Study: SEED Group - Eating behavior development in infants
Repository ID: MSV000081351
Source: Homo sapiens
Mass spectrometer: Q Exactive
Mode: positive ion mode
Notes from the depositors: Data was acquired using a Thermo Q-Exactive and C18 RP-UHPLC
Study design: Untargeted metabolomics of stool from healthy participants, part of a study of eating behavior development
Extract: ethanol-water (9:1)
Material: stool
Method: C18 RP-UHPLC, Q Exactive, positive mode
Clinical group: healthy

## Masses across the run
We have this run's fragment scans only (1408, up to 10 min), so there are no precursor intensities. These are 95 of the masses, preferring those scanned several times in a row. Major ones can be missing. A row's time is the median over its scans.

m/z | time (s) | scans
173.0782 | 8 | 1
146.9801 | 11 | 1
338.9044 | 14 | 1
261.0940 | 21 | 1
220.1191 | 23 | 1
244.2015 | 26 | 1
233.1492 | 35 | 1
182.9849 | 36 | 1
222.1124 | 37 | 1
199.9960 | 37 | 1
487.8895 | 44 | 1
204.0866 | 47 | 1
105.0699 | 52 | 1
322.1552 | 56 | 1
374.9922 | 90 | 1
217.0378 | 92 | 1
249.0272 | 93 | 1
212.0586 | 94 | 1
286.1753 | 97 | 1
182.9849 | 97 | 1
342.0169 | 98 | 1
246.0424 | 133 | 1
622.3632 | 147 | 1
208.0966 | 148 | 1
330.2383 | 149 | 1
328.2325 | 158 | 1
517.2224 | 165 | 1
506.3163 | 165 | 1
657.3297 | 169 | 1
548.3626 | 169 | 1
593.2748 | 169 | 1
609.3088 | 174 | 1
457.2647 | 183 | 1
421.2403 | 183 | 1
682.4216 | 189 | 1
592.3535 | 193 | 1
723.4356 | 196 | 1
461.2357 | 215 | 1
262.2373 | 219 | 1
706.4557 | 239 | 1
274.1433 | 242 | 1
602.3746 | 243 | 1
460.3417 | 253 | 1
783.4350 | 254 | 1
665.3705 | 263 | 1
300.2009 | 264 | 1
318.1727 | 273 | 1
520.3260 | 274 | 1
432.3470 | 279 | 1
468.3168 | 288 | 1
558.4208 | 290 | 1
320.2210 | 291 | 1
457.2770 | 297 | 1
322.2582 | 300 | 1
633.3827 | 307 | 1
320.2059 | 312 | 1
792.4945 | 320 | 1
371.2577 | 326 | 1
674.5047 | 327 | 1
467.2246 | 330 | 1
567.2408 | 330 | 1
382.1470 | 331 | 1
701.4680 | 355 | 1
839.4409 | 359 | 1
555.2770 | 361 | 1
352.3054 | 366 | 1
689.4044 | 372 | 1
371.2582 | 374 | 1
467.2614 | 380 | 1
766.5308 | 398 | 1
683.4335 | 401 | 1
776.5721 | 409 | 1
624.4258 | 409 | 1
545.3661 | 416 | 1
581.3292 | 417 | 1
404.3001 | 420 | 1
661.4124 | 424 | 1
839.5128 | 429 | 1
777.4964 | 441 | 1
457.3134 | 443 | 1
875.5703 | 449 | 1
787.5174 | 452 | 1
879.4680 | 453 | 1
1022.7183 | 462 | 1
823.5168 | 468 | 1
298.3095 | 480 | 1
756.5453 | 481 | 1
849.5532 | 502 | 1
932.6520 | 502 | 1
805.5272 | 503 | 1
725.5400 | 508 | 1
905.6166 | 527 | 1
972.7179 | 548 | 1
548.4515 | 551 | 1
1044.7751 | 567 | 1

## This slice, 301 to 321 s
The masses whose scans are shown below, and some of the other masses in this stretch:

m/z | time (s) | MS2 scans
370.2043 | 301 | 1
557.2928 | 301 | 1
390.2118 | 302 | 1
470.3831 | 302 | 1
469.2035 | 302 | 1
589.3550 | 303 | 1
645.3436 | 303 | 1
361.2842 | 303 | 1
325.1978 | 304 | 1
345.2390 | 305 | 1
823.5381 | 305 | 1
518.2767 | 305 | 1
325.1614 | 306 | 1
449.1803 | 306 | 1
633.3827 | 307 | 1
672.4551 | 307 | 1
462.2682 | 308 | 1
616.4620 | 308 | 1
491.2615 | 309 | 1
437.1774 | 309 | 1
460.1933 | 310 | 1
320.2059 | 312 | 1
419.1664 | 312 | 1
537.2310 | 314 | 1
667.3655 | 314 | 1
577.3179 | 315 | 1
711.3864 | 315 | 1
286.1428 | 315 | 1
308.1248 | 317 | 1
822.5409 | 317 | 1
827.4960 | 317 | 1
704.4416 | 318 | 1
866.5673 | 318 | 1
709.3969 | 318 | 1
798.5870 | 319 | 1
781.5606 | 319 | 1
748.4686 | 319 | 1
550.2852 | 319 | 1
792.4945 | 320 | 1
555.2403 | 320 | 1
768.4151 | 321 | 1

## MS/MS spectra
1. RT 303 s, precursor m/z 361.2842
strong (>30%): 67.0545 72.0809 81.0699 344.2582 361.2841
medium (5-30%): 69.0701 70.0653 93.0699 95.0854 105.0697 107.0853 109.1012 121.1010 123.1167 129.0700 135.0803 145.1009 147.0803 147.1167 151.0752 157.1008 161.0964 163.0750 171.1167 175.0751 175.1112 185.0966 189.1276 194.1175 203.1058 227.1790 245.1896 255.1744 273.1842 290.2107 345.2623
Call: Ion formula C22H37N2O2+; adduct and structure open.
Peaks:
  67.0545: C5H7+
  69.0701: C5H9+
  70.0653: C4H8N+
  72.0809: C4H10N+
  81.0699: C6H9+
  93.0699: C7H9+
  95.0854: C7H11+
  105.0697: C8H9+
  107.0853: C8H11+
  109.1012: C8H13+
  121.1010: C9H13+
  123.1167: C9H15+
  129.0700: C10H9+
  135.0803: C9H11O+
  145.1009: C11H13+
  147.0803: C10H11O+
  147.1167: C11H15+
  151.0752: C9H11O2+
  157.1008: C12H13+
  161.0964: C11H13O+
  163.0750: C10H11O2+
  171.1167: C13H15+
  175.0751: C11H11O2+
  175.1112: C12H15O+
  185.0966: C13H13O+
  189.1276: C13H17O+
  194.1175: C11H16NO2+
  203.1058: C13H15O2+
  227.1790: C17H23+
  245.1896: C17H25O+
  273.1842: C18H25O2+ (C4H12N2 lost)
  290.2107: C18H28NO2+ (C4H9N lost)
  344.2582: C22H34NO2+ (NH3 lost)
  361.2841: C22H37N2O2+ precursor

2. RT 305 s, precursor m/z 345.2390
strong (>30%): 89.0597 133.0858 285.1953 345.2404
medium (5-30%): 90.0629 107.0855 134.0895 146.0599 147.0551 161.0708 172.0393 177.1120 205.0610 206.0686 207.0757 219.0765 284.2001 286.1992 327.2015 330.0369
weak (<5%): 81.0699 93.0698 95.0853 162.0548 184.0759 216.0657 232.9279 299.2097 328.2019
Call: Low-mass fragments fit 107.0855 C8H11+, 89.0597 C4H9O2+. Commonly read as 89.0597 (polyethylene glycol unit), though other structures fit.

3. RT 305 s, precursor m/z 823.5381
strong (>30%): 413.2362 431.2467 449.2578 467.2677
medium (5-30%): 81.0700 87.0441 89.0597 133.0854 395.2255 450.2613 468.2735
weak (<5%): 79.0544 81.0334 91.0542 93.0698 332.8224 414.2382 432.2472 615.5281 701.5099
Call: Low-mass fragments fit 89.0597 C4H9O2+, 87.0441 C4H7O2+, 81.0700 C6H9+. Commonly read as 89.0597 (polyethylene glycol unit), though other structures fit.

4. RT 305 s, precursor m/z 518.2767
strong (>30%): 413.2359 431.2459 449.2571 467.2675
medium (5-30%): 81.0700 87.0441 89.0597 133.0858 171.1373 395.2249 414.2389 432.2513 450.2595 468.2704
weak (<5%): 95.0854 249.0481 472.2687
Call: Ion formula probably C28H40NO8+. The call may need more than this one scan.

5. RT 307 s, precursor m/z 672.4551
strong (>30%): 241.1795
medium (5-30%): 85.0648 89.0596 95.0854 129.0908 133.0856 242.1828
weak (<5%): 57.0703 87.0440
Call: Likely formula C32H62O13 ([M+NH4]+, ion C32H66NO13+).
Peaks:
  85.0648: C5H9O+
  89.0596: C4H9O2+
  95.0854: C7H11+
  129.0908: C7H13O2+
  241.1795: C14H25O3+

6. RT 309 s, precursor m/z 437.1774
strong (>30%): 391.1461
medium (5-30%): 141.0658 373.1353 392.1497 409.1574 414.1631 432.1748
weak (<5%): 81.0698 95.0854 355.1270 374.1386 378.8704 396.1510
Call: Ion formula probably C20H30NaO9+. The call may need more than this one scan. Much of the strong signal is not assigned to this ion.

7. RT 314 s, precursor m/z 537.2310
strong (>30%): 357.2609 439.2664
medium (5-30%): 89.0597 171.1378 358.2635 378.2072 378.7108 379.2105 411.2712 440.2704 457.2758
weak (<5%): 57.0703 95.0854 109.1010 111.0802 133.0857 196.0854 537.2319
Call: Likely formula C22H42O11S ([M+Na]+, ion C22H42NaO11S+).
Possible structures for C22H42O11S [M+Na]+ (probability):
  CCCCCCCCCCOCCOCCOCCOCCOC(=O)CC(C(=O)O)S(=O)(=O)O (in silico), p=0.10
  CCCCCCCCCCOCCOCCOCCOCCOC(=O)C(CC(=O)O)S(=O)(=O)O (in silico), p=0.06
  O=C(CC(C(=O)O)S(=O)(=O)O)OCCCCCCCCCCCCOCCOCCOCCO, p=0.04
  not listed, p=0.80
Peaks:
  89.0597: C4H9O2+
  95.0854: C7H11+
  171.1378: C10H19O2+
  357.2609: C18H38NaO5+
  411.2712: C21H40NaO6+
  439.2664: C22H40NaO7+ (H2O4S lost)
  457.2758: C22H42NaO8+ (SO3 lost)
  537.2319: C22H42NaO11S+ precursor

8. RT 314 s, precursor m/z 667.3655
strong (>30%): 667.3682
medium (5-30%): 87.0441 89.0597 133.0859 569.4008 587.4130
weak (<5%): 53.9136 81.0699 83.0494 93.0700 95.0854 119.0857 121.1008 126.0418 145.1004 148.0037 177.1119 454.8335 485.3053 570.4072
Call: Low-mass fragments fit 145.1004 C11H13+, 121.1008 C9H13+, 119.0857 C9H11+, 95.0854 C7H11+, 93.0700 C7H9+, 89.0597 C4H9O2+, 87.0441 C4H7O2+, 83.0494 C5H7O+, 81.0699 C6H9+. Commonly read as 89.0597 (polyethylene glycol unit), though other structures fit.

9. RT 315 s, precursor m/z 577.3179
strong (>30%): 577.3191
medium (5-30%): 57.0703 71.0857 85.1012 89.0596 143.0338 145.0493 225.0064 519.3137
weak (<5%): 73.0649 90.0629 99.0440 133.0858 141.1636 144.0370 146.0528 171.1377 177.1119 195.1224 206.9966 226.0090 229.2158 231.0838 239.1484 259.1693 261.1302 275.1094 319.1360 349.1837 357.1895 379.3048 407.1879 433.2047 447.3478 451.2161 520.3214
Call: Likely formula C26H50O12 ([M+Na]+, ion C26H50NaO12+).
Possible structures for C26H50O12 [M+Na]+ (probability):
  CCCCCCCC(=O)OCCOCCOCCOCCOCCOCCOCCOCCOCC(=O)O, p=0.33
  CCCCC(CC)C(=O)OCCOCCOCCOCCOCCOCCOCCOCCOCC(=O)O, p=0.19
  not listed, p=0.48
Peaks:
  57.0703: C4H9+
  71.0857: C5H11+
  73.0649: C4H9O+
  85.1012: C6H13+
  89.0596: C4H9O2+
  99.0440: C5H7O2+
  141.1636: C10H21+
  143.0338: C6H7O4+
  145.0493: C6H9O4+
  171.1377: C10H19O2+
  177.1119: C8H17O4+
  195.1224: C8H19O5+
  229.2158: C14H29O2+
  231.0838: C8H16NaO6+
  239.1484: C10H23O6+
  259.1693: C17H23O2+
  261.1302: C10H22NaO6+
  275.1094: C10H20NaO7+
  319.1360: C12H24NaO8+
  349.1837: C14H30NaO8+
  357.1895: C16H30NaO7+
  379.3048: C20H43O6+
  407.1879: C16H32NaO10+
  433.2047: C18H34NaO10+
  577.3191: C26H50NaO12+ precursor

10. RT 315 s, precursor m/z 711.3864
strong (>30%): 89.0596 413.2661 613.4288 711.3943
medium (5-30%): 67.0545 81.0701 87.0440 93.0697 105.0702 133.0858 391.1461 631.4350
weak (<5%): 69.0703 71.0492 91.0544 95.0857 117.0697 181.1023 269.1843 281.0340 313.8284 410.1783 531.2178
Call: Low-mass fragments fit 117.0697 C9H9+, 105.0702 C8H9+, 95.0857 C7H11+, 93.0697 C7H9+, 89.0596 C4H9O2+, 87.0440 C4H7O2+, 81.0701 C6H9+, 67.0545 C5H7+. Commonly read as 89.0596 (polyethylene glycol unit), though other structures fit.

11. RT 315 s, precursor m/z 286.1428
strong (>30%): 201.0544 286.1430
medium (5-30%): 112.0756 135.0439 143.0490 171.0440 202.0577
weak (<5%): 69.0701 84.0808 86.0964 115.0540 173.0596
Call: Neutral formula C17H19NO3 ([M+H]+); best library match Piperine, SMILES O=C(C=CC=Cc1ccc2c(c1)OCO2)N1CCCCC1.
Peaks:
  69.0701: C5H9+
  84.0808: C5H10N+ tetrahydropyridinium (piperidine type)
  86.0964: C5H12N+ (*N1CCCCC1)
  112.0756: C6H10NO+ (*C(=O)N1CCCCC1)
  115.0540: C9H7+
  135.0439: C8H7O2+
  143.0490: C10H7O+
  171.0440: C11H7O2+
  173.0596: C11H9O2+ (*C=CC=Cc1ccc2c(c1)OCO2)
  201.0544: C12H9O3+ (*C(=O)C=CC=Cc1ccc2c(c1)OCO2)
  286.1430: C17H20NO3+ precursor

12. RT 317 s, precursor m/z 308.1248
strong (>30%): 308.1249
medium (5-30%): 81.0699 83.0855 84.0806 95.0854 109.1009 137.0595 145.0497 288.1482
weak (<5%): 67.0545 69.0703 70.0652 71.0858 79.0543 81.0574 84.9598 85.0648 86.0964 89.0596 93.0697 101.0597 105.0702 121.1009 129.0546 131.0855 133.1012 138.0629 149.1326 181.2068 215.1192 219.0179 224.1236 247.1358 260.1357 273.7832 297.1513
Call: Appears at about the same time as scan 11, and the two masses fit one molecule, C17H19NO3, as [M+H]+ there and [M+Na]+ here. That would make the ion C17H19NNaO3+.
Peaks:
  67.0545: C5H7+
  69.0703: C5H9+
  70.0652: C4H8N+
  71.0858: C5H11+
  79.0543: C6H7+
  81.0699: C6H9+
  83.0855: C6H11+
  84.0806: C5H10N+
  85.0648: C5H9O+
  86.0964: C5H12N+
  93.0697: C7H9+
  95.0854: C7H11+
  101.0597: C5H9O2+
  105.0702: C8H9+
  109.1009: C8H13+
  121.1009: C9H13+
  129.0546: C6H9O3+
  131.0855: C10H11+
  137.0595: C8H9O2+
  145.0497: C7H8NNaO+•
  149.1326: C11H17+
  308.1249: C17H19NNaO3+ precursor

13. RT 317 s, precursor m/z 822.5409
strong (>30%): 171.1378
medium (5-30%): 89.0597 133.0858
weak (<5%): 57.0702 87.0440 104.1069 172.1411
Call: [M+NH4]+ of C38H76O17, probably CCCCCCCC(=O)OCCOCCOCCOCCOCCOCCOCCOCCOCCOCCOCCOCCOCCOCCOCCO.
Possible structures for C38H76O17 [M+NH4]+ (probability):
  CCCCCCCC(=O)OCCOCCOCCOCCOCCOCCOCCOCCOCCOCCOCCOCCOCCOCCOCCO, p=0.73
  CCCCC(CC)C(=O)OCCOCCOCCOCCOCCOCCOCCOCCOCCOCCOCCOCCOCCOCCOCCO, p=0.04
  not listed, p=0.23
Peaks:
  57.0702: C4H9+ (*CCCC)
  89.0597: C4H9O2+ (*CCOCCO)
  171.1378: C10H19O2+ (*CCOC(=O)CCCCCCC)

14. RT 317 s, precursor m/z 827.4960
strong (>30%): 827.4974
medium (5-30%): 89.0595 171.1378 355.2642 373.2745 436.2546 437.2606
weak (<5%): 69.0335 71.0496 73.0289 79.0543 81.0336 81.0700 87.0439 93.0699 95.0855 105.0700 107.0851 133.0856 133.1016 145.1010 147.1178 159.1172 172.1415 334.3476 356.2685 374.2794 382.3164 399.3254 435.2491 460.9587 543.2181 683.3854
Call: Comes out with scan 13, and together they fit one molecule, C38H76O17, as [M+NH4]+ there and [M+Na]+ here. Tentatively CCCCCCCC(=O)OCCOCCOCCOCCOCCOCCOCCOCCOCCOCCOCCOCCOCCOCCOCCO (C38H76O17, [M+Na]+). Another ion of the same compound would help confirm this.
Peaks:
  69.0335: C4H5O+
  71.0496: C4H7O+
  73.0289: C3H5O2+
  79.0543: C6H7+
  81.0336: C5H5O+
  81.0700: C6H9+
  87.0439: C4H7O2+
  89.0595: C4H9O2+
  93.0699: C7H9+
  95.0855: C7H11+
  105.0700: C8H9+
  107.0851: C8H11+
  145.1010: C11H13+
  159.1172: C12H15+
  171.1378: C10H19O2+
  355.2642: C24H35O2+
  373.2745: C24H37O3+
  399.3254: C27H43O2+
  827.4974: C38H76NaO17+ precursor

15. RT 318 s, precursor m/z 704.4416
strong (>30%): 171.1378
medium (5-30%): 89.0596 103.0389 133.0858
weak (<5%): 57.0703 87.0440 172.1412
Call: Tentatively CCCCCCCC(=O)OCCOCCOCCOCCOCCOCCOCCOCCOCCOCCOCCOCC(=O)O (C32H62O15, [M+NH4]+).
Possible structures for C32H62O15 [M+NH4]+ (probability):
  CCCCCCCC(=O)OCCOCCOCCOCCOCCOCCOCCOCCOCCOCCOCCOCC(=O)O, p=0.54
  CCCCCCCC(=O)OCCOC(=O)COCCOCCOCCOCCOCCOCCOCCOCCOCCOCCO (in silico), p=0.03
  not listed, p=0.43
Peaks:
  87.0440: C4H7O2+
  89.0596: C4H9O2+
  103.0389: C4H7O3+
  171.1378: C10H19O2+

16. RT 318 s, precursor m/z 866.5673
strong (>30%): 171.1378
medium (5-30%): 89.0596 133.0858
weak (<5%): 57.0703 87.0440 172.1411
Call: [M+NH4]+ of C40H80O18, probably CCCCCCCC(=O)OCCOCCOCCOCCOCCOCCOCCOCCOCCOCCOCCOCCOCCOCCOCCOCCO.
Possible structures for C40H80O18 [M+NH4]+ (probability):
  CCCCCCCC(=O)OCCOCCOCCOCCOCCOCCOCCOCCOCCOCCOCCOCCOCCOCCOCCOCCO, p=0.73
  not listed, p=0.27
Peaks:
  57.0703: C4H9+ (*CCCC)
  87.0440: C4H7O2+
  89.0596: C4H9O2+ (*CCOCCO)
  171.1378: C10H19O2+ (*CCOC(=O)CCCCCCC)

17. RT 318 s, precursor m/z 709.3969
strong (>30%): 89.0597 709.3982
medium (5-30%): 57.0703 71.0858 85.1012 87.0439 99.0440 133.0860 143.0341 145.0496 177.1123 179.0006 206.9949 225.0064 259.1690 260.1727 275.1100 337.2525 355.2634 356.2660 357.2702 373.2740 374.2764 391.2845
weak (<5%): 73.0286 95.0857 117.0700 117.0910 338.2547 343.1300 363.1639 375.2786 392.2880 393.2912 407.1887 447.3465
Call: Comes out with scan 15, and the two masses fit one molecule, C32H62O15, as [M+NH4]+ there and [M+Na]+ here. So this ion is probably C32H62NaO15+.
Peaks:
  57.0703: C4H9+
  71.0858: C5H11+
  73.0286: C3H5O2+
  85.1012: C6H13+
  87.0439: C4H7O2+
  89.0597: C4H9O2+
  95.0857: C7H11+
  99.0440: C5H7O2+
  117.0700: C9H9+
  117.0910: C6H13O2+
  143.0341: C6H7O4+
  145.0496: C6H9O4+
  177.1123: C8H17O4+
  259.1690: C17H23O2+
  275.1100: C10H20NaO7+
  337.2525: C24H33O+
  355.2634: C24H35O2+
  373.2740: C24H37O3+
  407.1887: C16H32NaO10+
  709.3982: C32H62NaO15+ precursor

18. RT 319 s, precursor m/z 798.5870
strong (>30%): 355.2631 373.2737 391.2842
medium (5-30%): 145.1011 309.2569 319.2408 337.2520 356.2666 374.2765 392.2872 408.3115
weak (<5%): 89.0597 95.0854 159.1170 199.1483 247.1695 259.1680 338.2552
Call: Likely formula C24H38O4 ([2M+NH4]+, ion C48H80NO8+). Another ion of the same compound would help confirm this.
Peaks:
  145.1011: C11H13+
  159.1170: C12H15+
  259.1680: C17H23O2+
  309.2569: C23H33+
  319.2408: C24H31+
  337.2520: C24H33O+
  355.2631: C24H35O2+
  373.2737: C24H37O3+
  391.2842: C24H39O4+
  408.3115: C24H42NO4+

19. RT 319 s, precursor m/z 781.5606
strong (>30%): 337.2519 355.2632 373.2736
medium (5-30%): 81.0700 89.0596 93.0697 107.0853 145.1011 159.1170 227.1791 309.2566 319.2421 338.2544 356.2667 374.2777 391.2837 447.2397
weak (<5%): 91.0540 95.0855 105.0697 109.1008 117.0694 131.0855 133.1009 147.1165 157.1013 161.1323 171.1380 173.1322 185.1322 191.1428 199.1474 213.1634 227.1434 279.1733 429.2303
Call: Appears at about the same time as scan 18, and the two masses fit one molecule, C24H38O4, as [2M+NH4]+ there and [2M+H]+ here. So this ion is probably C48H77O8+.
Peaks:
  81.0700: C6H9+
  93.0697: C7H9+
  95.0855: C7H11+
  105.0697: C8H9+
  107.0853: C8H11+
  145.1011: C11H13+
  147.1165: C11H15+
  157.1013: C12H13+
  159.1170: C12H15+
  171.1380: C10H19O2+
  199.1474: C15H19+
  227.1791: C17H23+
  279.1733: C20H23O+
  309.2566: C23H33+
  319.2421: C24H31+
  337.2519: C24H33O+
  355.2632: C24H35O2+
  373.2736: C24H37O3+
  391.2837: C24H39O4+

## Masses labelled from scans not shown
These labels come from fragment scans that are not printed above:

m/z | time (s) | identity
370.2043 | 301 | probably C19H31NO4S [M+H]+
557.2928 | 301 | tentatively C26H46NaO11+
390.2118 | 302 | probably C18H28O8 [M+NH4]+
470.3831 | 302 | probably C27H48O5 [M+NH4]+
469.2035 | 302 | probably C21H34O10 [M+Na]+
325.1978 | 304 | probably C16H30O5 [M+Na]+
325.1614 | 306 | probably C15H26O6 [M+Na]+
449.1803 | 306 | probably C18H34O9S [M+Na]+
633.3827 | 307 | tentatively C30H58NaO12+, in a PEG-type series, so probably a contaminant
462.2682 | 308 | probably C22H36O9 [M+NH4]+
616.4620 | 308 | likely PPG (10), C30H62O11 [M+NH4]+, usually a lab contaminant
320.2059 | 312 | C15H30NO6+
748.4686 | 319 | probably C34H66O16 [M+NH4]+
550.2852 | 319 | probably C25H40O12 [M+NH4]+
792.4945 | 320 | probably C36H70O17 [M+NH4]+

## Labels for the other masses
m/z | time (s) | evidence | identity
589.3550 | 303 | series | probably a PEG-type polymer or detergent, in a series with steps of C2H4O
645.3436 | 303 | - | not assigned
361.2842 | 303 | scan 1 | C22H37N2O2+
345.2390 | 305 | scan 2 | not assigned
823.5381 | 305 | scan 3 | not assigned
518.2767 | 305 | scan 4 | tentatively C28H40NO8+
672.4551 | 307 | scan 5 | probably C32H62O13 [M+NH4]+
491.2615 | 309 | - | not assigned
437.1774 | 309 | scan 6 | tentatively C20H30NaO9+ (the spectrum may be mixed)
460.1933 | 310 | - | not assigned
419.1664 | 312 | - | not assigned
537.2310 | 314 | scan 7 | probably C22H42O11S [M+Na]+
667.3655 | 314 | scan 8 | not assigned
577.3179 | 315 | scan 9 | probably C26H50O12 [M+Na]+
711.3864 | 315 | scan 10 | not assigned
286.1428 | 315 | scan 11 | putatively Piperine, C17H19NO3 [M+H]+
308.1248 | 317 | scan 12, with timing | probably [M+Na]+ of the molecule that gives 286.1428 (putatively Piperine)
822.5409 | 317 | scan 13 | likely CCCCCCCC(=O)OCCOCCOCCOCCOCCOCCOCCOCCOCCOCCOCCOCCOCCOCCOCCO, C38H76O17 [M+NH4]+, usually a lab contaminant
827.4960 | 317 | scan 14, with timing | probably [M+Na]+ of the molecule that gives 822.5409 (C38H76O17), usually a lab contaminant
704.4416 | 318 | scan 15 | tentatively CCCCCCCC(=O)OCCOCCOCCOCCOCCOCCOCCOCCOCCOCCOCCOCC(=O)O, C32H62O15 [M+NH4]+, usually a lab contaminant
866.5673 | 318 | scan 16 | likely CCCCCCCC(=O)OCCOCCOCCOCCOCCOCCOCCOCCOCCOCCOCCOCCOCCOCCOCCOCCO, C40H80O18 [M+NH4]+, usually a lab contaminant
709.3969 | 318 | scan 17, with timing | probably [M+Na]+ of the molecule that gives 704.4416 (C32H62O15), usually a lab contaminant
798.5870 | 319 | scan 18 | probably C24H38O4 [2M+NH4]+
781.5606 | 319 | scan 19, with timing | probably [2M+H]+ of the molecule that gives 798.5870 (C24H38O4)
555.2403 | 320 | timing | probably [M+Na]+ of the molecule that gives 550.2852 (C25H40O12)
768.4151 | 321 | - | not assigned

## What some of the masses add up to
- At 315 s, 2 masses probably come from one molecule, putatively Piperine (C17H19NO3): 286.1428 [M+H]+ and 308.1248 [M+Na]+.
- At 317 s, 2 masses probably come from one molecule, likely CCCCCCCC(=O)OCCOCCOCCOCCOCCOCCOCCOCCOCCOCCOCCOCCOCCOCCOCCO (C38H76O17), usually a lab contaminant: 822.5409 [M+NH4]+ and 827.4960 [M+Na]+.
- At 318 s, 2 masses probably come from one molecule, tentatively CCCCCCCC(=O)OCCOCCOCCOCCOCCOCCOCCOCCOCCOCCOCCOCC(=O)O (C32H62O15), usually a lab contaminant: 704.4416 [M+NH4]+ and 709.3969 [M+Na]+.
- At 319 s, 2 masses probably come from one molecule, C24H38O4: 798.5870 [2M+NH4]+ and 781.5606 [2M+H]+.
- At 319 s, 2 masses probably come from one molecule, C25H40O12: 550.2852 [M+NH4]+ and 555.2403 [M+Na]+.